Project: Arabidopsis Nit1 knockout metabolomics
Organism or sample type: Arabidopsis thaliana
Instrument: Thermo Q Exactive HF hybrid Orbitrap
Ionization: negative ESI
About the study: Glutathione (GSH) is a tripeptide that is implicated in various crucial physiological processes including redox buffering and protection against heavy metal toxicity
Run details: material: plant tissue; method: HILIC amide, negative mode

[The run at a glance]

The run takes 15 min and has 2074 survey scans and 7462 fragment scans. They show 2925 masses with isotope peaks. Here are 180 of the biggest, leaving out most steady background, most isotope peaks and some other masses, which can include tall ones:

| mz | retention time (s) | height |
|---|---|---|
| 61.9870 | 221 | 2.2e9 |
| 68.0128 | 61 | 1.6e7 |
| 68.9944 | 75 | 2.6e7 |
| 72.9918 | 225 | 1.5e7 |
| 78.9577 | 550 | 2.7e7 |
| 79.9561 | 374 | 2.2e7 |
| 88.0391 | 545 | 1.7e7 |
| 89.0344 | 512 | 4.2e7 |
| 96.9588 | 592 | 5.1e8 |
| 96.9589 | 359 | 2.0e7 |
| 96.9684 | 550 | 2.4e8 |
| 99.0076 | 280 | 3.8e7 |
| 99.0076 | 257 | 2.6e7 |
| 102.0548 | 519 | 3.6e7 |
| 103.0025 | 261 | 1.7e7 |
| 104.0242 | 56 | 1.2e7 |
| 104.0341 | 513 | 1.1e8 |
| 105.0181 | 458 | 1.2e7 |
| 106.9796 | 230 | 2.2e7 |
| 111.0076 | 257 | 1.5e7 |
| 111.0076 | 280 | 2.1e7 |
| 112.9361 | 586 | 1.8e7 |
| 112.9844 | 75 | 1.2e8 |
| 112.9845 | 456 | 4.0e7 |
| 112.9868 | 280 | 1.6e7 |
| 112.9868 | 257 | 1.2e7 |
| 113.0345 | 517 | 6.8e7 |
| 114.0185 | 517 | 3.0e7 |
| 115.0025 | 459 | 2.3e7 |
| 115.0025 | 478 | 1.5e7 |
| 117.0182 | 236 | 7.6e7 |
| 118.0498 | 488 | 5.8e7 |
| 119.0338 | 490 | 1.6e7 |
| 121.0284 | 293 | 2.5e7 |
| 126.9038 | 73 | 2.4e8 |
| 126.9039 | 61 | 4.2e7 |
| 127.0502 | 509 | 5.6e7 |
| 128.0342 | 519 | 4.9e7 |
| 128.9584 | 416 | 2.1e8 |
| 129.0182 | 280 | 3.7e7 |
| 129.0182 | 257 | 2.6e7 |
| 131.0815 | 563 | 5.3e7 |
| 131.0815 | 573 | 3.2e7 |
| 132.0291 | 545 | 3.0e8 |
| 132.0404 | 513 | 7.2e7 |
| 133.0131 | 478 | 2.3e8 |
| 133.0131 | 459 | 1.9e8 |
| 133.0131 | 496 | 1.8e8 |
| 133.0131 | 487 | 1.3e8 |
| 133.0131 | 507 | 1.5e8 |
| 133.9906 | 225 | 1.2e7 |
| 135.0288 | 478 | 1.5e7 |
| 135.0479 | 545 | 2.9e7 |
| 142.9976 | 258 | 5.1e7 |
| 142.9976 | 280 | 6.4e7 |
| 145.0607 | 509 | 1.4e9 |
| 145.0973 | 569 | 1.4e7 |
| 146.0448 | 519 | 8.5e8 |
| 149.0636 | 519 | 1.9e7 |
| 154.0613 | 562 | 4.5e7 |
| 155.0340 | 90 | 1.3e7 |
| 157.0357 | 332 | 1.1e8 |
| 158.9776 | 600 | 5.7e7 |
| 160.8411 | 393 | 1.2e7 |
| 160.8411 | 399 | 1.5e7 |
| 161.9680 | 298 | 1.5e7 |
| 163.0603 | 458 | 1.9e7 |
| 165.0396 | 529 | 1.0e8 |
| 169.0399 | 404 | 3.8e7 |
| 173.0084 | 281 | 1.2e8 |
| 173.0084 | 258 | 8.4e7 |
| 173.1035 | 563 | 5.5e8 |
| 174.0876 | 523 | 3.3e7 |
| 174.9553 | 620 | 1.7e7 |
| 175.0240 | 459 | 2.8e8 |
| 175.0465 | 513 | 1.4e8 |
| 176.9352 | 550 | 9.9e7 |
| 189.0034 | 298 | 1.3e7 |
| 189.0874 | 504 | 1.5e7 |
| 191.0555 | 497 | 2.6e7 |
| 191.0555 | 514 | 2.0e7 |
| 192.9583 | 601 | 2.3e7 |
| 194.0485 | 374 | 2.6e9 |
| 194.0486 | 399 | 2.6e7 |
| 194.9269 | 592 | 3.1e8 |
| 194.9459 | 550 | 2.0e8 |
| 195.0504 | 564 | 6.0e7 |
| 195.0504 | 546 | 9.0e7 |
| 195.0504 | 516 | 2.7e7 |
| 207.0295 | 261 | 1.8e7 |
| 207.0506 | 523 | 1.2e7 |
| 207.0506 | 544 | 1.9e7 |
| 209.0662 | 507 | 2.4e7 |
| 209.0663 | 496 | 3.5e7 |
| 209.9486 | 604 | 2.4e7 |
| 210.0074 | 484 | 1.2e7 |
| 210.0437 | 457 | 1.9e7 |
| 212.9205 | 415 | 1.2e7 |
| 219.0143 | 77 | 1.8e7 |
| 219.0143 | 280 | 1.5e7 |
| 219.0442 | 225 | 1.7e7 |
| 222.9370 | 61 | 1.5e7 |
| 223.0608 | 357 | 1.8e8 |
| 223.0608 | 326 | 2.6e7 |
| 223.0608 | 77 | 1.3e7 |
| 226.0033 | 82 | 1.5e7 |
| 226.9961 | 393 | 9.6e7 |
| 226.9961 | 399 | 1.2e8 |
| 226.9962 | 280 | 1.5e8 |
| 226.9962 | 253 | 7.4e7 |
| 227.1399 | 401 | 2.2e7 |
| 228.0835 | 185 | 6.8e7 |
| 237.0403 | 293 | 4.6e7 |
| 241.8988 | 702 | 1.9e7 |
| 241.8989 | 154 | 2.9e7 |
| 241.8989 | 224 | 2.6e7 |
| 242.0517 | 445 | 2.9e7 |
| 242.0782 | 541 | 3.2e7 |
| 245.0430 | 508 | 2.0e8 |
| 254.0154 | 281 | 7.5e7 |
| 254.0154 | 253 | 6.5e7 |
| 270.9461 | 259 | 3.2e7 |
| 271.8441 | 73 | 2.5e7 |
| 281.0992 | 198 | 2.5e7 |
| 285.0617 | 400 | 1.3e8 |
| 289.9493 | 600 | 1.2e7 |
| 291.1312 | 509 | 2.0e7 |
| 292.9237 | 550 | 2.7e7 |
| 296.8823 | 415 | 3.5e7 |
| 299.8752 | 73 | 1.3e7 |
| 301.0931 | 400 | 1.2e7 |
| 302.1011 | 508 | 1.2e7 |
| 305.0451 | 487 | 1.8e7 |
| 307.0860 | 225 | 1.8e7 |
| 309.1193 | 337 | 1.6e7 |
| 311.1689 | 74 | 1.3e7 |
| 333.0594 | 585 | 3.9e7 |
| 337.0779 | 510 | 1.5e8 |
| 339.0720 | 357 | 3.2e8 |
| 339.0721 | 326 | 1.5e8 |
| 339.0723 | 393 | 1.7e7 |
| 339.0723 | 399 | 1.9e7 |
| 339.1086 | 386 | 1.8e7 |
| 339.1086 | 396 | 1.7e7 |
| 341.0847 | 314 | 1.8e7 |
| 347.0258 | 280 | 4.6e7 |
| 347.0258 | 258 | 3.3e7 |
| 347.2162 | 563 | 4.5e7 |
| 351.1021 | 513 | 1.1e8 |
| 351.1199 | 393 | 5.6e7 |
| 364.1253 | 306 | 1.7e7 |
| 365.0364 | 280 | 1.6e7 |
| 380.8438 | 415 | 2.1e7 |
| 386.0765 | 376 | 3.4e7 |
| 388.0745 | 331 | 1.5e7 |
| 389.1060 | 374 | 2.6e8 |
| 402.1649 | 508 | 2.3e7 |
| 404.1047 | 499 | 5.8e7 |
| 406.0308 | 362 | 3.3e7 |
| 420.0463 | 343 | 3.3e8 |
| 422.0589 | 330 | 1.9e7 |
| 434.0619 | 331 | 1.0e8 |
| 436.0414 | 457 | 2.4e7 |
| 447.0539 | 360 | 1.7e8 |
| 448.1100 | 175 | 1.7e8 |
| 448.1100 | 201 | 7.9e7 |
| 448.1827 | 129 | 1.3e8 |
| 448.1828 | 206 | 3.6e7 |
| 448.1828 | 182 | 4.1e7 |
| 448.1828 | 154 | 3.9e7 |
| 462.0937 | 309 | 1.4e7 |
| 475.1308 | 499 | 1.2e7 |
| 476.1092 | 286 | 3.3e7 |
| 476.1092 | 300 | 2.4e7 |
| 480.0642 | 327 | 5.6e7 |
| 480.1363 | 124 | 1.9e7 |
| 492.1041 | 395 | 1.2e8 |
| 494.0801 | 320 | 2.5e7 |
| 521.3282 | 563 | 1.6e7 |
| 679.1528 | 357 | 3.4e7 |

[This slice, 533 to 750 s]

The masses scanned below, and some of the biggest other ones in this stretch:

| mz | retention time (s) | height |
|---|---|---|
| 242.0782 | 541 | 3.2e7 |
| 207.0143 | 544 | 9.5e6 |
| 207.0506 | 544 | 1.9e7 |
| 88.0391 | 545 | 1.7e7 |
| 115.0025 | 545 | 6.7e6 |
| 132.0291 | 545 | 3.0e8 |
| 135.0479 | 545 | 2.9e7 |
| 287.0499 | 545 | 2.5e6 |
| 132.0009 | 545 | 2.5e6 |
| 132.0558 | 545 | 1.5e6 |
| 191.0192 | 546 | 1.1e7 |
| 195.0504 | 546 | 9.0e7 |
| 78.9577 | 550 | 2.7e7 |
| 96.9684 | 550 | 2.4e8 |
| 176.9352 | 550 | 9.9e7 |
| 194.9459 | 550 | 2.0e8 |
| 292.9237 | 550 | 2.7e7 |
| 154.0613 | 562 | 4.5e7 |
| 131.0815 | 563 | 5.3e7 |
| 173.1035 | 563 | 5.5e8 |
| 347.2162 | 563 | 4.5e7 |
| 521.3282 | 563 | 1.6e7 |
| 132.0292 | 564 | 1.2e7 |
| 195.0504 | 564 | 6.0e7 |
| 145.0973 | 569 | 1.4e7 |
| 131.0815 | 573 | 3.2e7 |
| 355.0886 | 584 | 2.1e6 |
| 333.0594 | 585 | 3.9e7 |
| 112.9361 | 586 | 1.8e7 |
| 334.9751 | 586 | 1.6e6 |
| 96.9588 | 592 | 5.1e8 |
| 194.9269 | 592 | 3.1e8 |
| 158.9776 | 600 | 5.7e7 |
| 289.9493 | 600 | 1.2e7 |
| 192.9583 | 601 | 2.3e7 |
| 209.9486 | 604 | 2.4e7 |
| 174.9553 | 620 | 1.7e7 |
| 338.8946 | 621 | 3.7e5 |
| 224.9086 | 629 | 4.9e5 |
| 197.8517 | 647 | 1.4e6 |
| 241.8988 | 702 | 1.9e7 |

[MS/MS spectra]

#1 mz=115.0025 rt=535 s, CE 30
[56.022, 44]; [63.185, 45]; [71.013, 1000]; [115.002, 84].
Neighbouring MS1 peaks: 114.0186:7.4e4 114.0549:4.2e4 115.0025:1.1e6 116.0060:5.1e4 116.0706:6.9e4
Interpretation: Likely formula C4H4O4 ([M-H]-, ion C4H3O4-). This scan alone may not settle the call. (p = 0.82).
Possible structures for C4H4O4 [M-H]- (probability):
- 0.33 Fumaric acid, O=C(O)C=CC(=O)O
- 0.03 3-hydroxy-4-oxobut-2-enoic acid, O=CC(O)=CC(=O)O
- 0.64 none of these
Fragment ions:
- m/z 71.013 C3H3O2- (loss of CO2)
- m/z 115.002 C4H3O4- precursor

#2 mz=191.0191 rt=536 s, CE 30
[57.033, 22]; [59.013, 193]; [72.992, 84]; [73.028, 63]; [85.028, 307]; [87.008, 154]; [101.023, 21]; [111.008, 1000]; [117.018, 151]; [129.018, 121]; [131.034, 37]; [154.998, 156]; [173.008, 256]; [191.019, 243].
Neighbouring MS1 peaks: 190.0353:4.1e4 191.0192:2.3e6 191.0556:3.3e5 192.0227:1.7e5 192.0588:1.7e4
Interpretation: [M-H]- of C6H8O7; probably Citric acid, O=C(O)CC(O)(CC(=O)O)C(=O)O or a near isomer. (p = 0.79).
Possible structures for C6H8O7 [M-H]- (probability):
- 0.45 Citric acid, O=C(O)CC(O)(CC(=O)O)C(=O)O
- 0.55 none of these
Fragment ions:
- m/z 59.013 C2H3O2-
- m/z 72.992 C2HO3-
- m/z 73.028 C3H5O2-
- m/z 85.028 C4H5O2-
- m/z 87.008 C3H3O3-
- m/z 111.008 C5H3O3- (loss of CH4O4)
- m/z 117.018 C4H5O4- (loss of C2H2O3)
- m/z 129.018 C5H5O4- (loss of CH2O3)
- m/z 173.008 C6H5O6- (loss of H2O)
- m/z 191.019 C6H7O7- precursor

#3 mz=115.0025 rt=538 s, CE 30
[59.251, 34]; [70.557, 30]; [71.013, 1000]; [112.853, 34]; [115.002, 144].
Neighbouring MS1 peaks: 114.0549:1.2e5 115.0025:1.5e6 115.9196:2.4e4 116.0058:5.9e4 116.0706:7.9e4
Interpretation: Likely formula C4H4O4 ([M-H]-, ion C4H3O4-). This scan alone may not settle the call. (p = 0.82).
Possible structures for C4H4O4 [M-H]- (probability):
- 0.33 Fumaric acid, O=C(O)C=CC(=O)O
- 0.03 3-hydroxy-4-oxobut-2-enoic acid, O=CC(O)=CC(=O)O
- 0.64 none of these
Fragment ions:
- m/z 71.013 C3H3O2- (loss of CO2)
- m/z 115.002 C4H3O4- precursor

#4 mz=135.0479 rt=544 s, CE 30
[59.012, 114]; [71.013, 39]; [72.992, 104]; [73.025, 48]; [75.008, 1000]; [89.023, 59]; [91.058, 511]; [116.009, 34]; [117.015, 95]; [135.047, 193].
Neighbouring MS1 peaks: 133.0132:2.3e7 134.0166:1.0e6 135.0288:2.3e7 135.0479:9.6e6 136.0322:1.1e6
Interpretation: Losses from the precursor: CO2 to 91.058. Low-mass fragments fit 59.012 C2H3O2-. No formula scored well. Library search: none. The spectrum may be mixed.

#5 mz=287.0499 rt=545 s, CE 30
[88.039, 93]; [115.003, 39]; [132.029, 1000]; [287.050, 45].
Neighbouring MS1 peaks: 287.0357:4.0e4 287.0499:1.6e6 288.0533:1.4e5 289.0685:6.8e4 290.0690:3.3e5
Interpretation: Low-mass fragments fit 88.039 C3H6NO2-. Ranked ion formulas (unconfirmed): C10H11N2O8-, score 0.41. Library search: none.

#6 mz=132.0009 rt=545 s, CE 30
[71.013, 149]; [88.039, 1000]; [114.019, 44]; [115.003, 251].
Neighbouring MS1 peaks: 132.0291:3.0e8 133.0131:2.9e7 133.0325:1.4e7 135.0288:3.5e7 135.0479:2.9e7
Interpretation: No formula scored well. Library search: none. The spectrum may be mixed.

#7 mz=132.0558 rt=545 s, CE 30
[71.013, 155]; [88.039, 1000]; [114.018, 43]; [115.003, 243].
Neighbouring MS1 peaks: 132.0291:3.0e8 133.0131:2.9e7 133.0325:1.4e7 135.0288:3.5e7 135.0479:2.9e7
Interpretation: Best ion formula, uncertain: C7H6N3-. Much of the strong signal is not assigned to this ion. The spectrum may be mixed.

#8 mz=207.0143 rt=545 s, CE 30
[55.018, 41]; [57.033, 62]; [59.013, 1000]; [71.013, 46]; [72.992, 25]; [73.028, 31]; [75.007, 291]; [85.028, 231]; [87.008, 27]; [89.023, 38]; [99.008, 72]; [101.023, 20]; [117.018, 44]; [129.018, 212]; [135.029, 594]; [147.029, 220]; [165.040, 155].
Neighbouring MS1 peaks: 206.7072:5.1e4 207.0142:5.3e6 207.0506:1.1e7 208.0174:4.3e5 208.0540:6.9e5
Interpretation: Likely formula C6H8O8 ([M-H]-, ion C6H7O8-). (p = 0.83) The spectrum may be mixed.
Possible structures for C6H8O8 [M-H]- (probability):
- 0.29 3,4-dihydroxy-2-oxalooxybutanoic acid, O=C(O)C(=O)OC(C(=O)O)C(O)CO
- 0.71 none of these
Fragment ions:
- m/z 55.018 C3H3O-
- m/z 57.033 C3H5O-
- m/z 59.013 C2H3O2-
- m/z 71.013 C3H3O2-
- m/z 75.007 C2H3O3-
- m/z 85.028 C4H5O2-
- m/z 99.008 C4H3O3-
- m/z 117.018 C4H5O4- (loss of C2H2O4)
- m/z 129.018 C5H5O4- (loss of CH2O4)
- m/z 135.029 C4H7O5- (loss of C2O3)

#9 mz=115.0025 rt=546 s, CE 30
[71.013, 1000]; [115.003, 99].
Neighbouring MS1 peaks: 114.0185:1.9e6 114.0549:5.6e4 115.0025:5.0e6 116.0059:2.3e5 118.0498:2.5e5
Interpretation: Tentatively Malic acid, O=C(O)CC(O)C(=O)O (C4H6O5, [M-H-H2O]-). This ion alone may not settle the call. (p = 0.68).
Fragment ions:
- m/z 71.013 C3H3O2- (loss of CO2)
- m/z 115.003 C4H3O4- precursor

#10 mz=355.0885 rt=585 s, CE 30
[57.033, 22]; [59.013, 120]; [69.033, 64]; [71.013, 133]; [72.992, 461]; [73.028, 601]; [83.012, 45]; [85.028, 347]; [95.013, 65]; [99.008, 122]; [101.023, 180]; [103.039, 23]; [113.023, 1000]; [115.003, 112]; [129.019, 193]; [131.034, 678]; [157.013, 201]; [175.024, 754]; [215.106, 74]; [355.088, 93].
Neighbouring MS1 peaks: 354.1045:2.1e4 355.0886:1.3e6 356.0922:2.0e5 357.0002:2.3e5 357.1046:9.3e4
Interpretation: Likely formula C12H20O12 ([M-H]-, ion C12H19O12-). (p = 0.99).
Fragment ions:
- m/z 59.013 C2H3O2-
- m/z 69.033 C4H5O-
- m/z 71.013 C3H3O2-
- m/z 72.992 C2HO3-
- m/z 73.028 C3H5O2-
- m/z 83.012 C4H3O2-
- m/z 85.028 C4H5O2-
- m/z 95.013 C5H3O2-
- m/z 99.008 C4H3O3-
- m/z 101.023 C4H5O3-
- m/z 113.023 C5H5O3-
- m/z 115.003 C4H3O4-
- m/z 129.019 C5H5O4-
- m/z 131.034 C5H7O4-
- m/z 157.013 C6H5O5-
- m/z 175.024 C6H7O6-
- m/z 355.088 C12H19O12- precursor

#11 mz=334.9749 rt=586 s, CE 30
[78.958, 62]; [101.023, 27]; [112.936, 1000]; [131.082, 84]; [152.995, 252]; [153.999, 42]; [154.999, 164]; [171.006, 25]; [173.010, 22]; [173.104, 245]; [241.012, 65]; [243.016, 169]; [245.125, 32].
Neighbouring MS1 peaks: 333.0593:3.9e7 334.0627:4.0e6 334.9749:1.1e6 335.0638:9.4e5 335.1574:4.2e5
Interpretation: Ranked ion formulas (unconfirmed): C8H7N4O7S2-, score 0.09. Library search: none. The spectrum may be mixed.

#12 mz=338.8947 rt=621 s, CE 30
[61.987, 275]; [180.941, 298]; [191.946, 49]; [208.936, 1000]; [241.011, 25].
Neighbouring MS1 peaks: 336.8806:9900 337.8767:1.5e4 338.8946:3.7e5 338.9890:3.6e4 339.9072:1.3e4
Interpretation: Likely inorganic or metal-containing ion. (p = 0.80)

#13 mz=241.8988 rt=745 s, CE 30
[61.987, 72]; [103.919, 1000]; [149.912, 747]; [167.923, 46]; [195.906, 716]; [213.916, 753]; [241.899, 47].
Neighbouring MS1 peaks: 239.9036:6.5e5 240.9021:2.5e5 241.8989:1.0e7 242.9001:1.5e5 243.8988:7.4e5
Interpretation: Likely inorganic or metal-containing ion. (p = 0.80)

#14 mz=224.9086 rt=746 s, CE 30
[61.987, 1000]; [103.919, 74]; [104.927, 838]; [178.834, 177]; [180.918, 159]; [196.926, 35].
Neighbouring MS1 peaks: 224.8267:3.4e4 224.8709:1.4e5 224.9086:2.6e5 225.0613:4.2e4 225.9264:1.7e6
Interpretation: Likely inorganic or metal-containing ion. (p = 0.80)

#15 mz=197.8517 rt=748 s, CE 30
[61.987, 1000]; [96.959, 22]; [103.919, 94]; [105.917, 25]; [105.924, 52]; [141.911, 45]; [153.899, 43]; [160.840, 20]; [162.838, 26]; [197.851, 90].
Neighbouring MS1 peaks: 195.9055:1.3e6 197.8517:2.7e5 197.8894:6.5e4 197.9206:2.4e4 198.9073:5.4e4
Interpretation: Likely inorganic or metal-containing ion. (p = 0.80)

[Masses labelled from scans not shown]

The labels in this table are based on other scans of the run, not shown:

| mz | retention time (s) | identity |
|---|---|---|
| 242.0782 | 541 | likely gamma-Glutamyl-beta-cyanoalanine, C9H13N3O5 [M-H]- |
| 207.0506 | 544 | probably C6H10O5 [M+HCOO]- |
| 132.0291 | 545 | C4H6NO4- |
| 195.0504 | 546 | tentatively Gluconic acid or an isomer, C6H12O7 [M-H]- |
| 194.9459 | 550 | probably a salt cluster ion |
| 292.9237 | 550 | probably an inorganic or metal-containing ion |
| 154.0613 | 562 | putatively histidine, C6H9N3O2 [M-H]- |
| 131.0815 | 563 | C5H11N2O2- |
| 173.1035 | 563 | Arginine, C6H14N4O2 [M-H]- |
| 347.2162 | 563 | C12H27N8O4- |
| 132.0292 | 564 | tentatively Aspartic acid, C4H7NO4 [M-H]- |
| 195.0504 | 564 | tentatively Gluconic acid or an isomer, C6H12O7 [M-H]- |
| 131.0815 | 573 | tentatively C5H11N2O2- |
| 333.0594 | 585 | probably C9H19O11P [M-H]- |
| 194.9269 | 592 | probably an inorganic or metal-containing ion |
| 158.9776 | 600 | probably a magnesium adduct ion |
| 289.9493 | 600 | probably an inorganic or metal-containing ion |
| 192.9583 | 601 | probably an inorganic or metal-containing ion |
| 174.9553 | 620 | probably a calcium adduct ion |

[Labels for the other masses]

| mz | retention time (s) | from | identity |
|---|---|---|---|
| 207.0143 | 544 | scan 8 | probably C6H8O8 [M-H]- (the spectrum may be mixed) |
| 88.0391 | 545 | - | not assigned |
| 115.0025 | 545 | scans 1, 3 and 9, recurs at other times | tentatively Malic acid, C4H6O5 [M-H-H2O]- (perhaps background, or a peak's tail) |
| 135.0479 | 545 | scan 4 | not assigned |
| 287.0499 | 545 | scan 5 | not assigned |
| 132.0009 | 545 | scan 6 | not assigned |
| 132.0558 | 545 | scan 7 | tentatively C7H6N3- (the spectrum may be mixed) |
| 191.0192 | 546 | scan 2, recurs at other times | likely Citric acid or an isomer, C6H8O7 [M-H]- (perhaps background, or a peak's tail) |
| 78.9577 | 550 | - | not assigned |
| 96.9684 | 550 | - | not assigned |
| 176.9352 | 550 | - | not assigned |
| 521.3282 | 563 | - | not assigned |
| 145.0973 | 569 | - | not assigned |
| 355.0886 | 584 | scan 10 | probably C12H20O12 [M-H]- |
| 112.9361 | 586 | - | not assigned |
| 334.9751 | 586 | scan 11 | not assigned |
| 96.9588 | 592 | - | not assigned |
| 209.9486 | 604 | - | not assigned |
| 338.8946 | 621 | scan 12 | probably an inorganic or metal-containing ion |
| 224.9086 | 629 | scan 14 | probably an inorganic or metal-containing ion |
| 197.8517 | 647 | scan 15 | probably an inorganic or metal-containing ion |
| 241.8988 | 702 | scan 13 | probably an inorganic or metal-containing ion |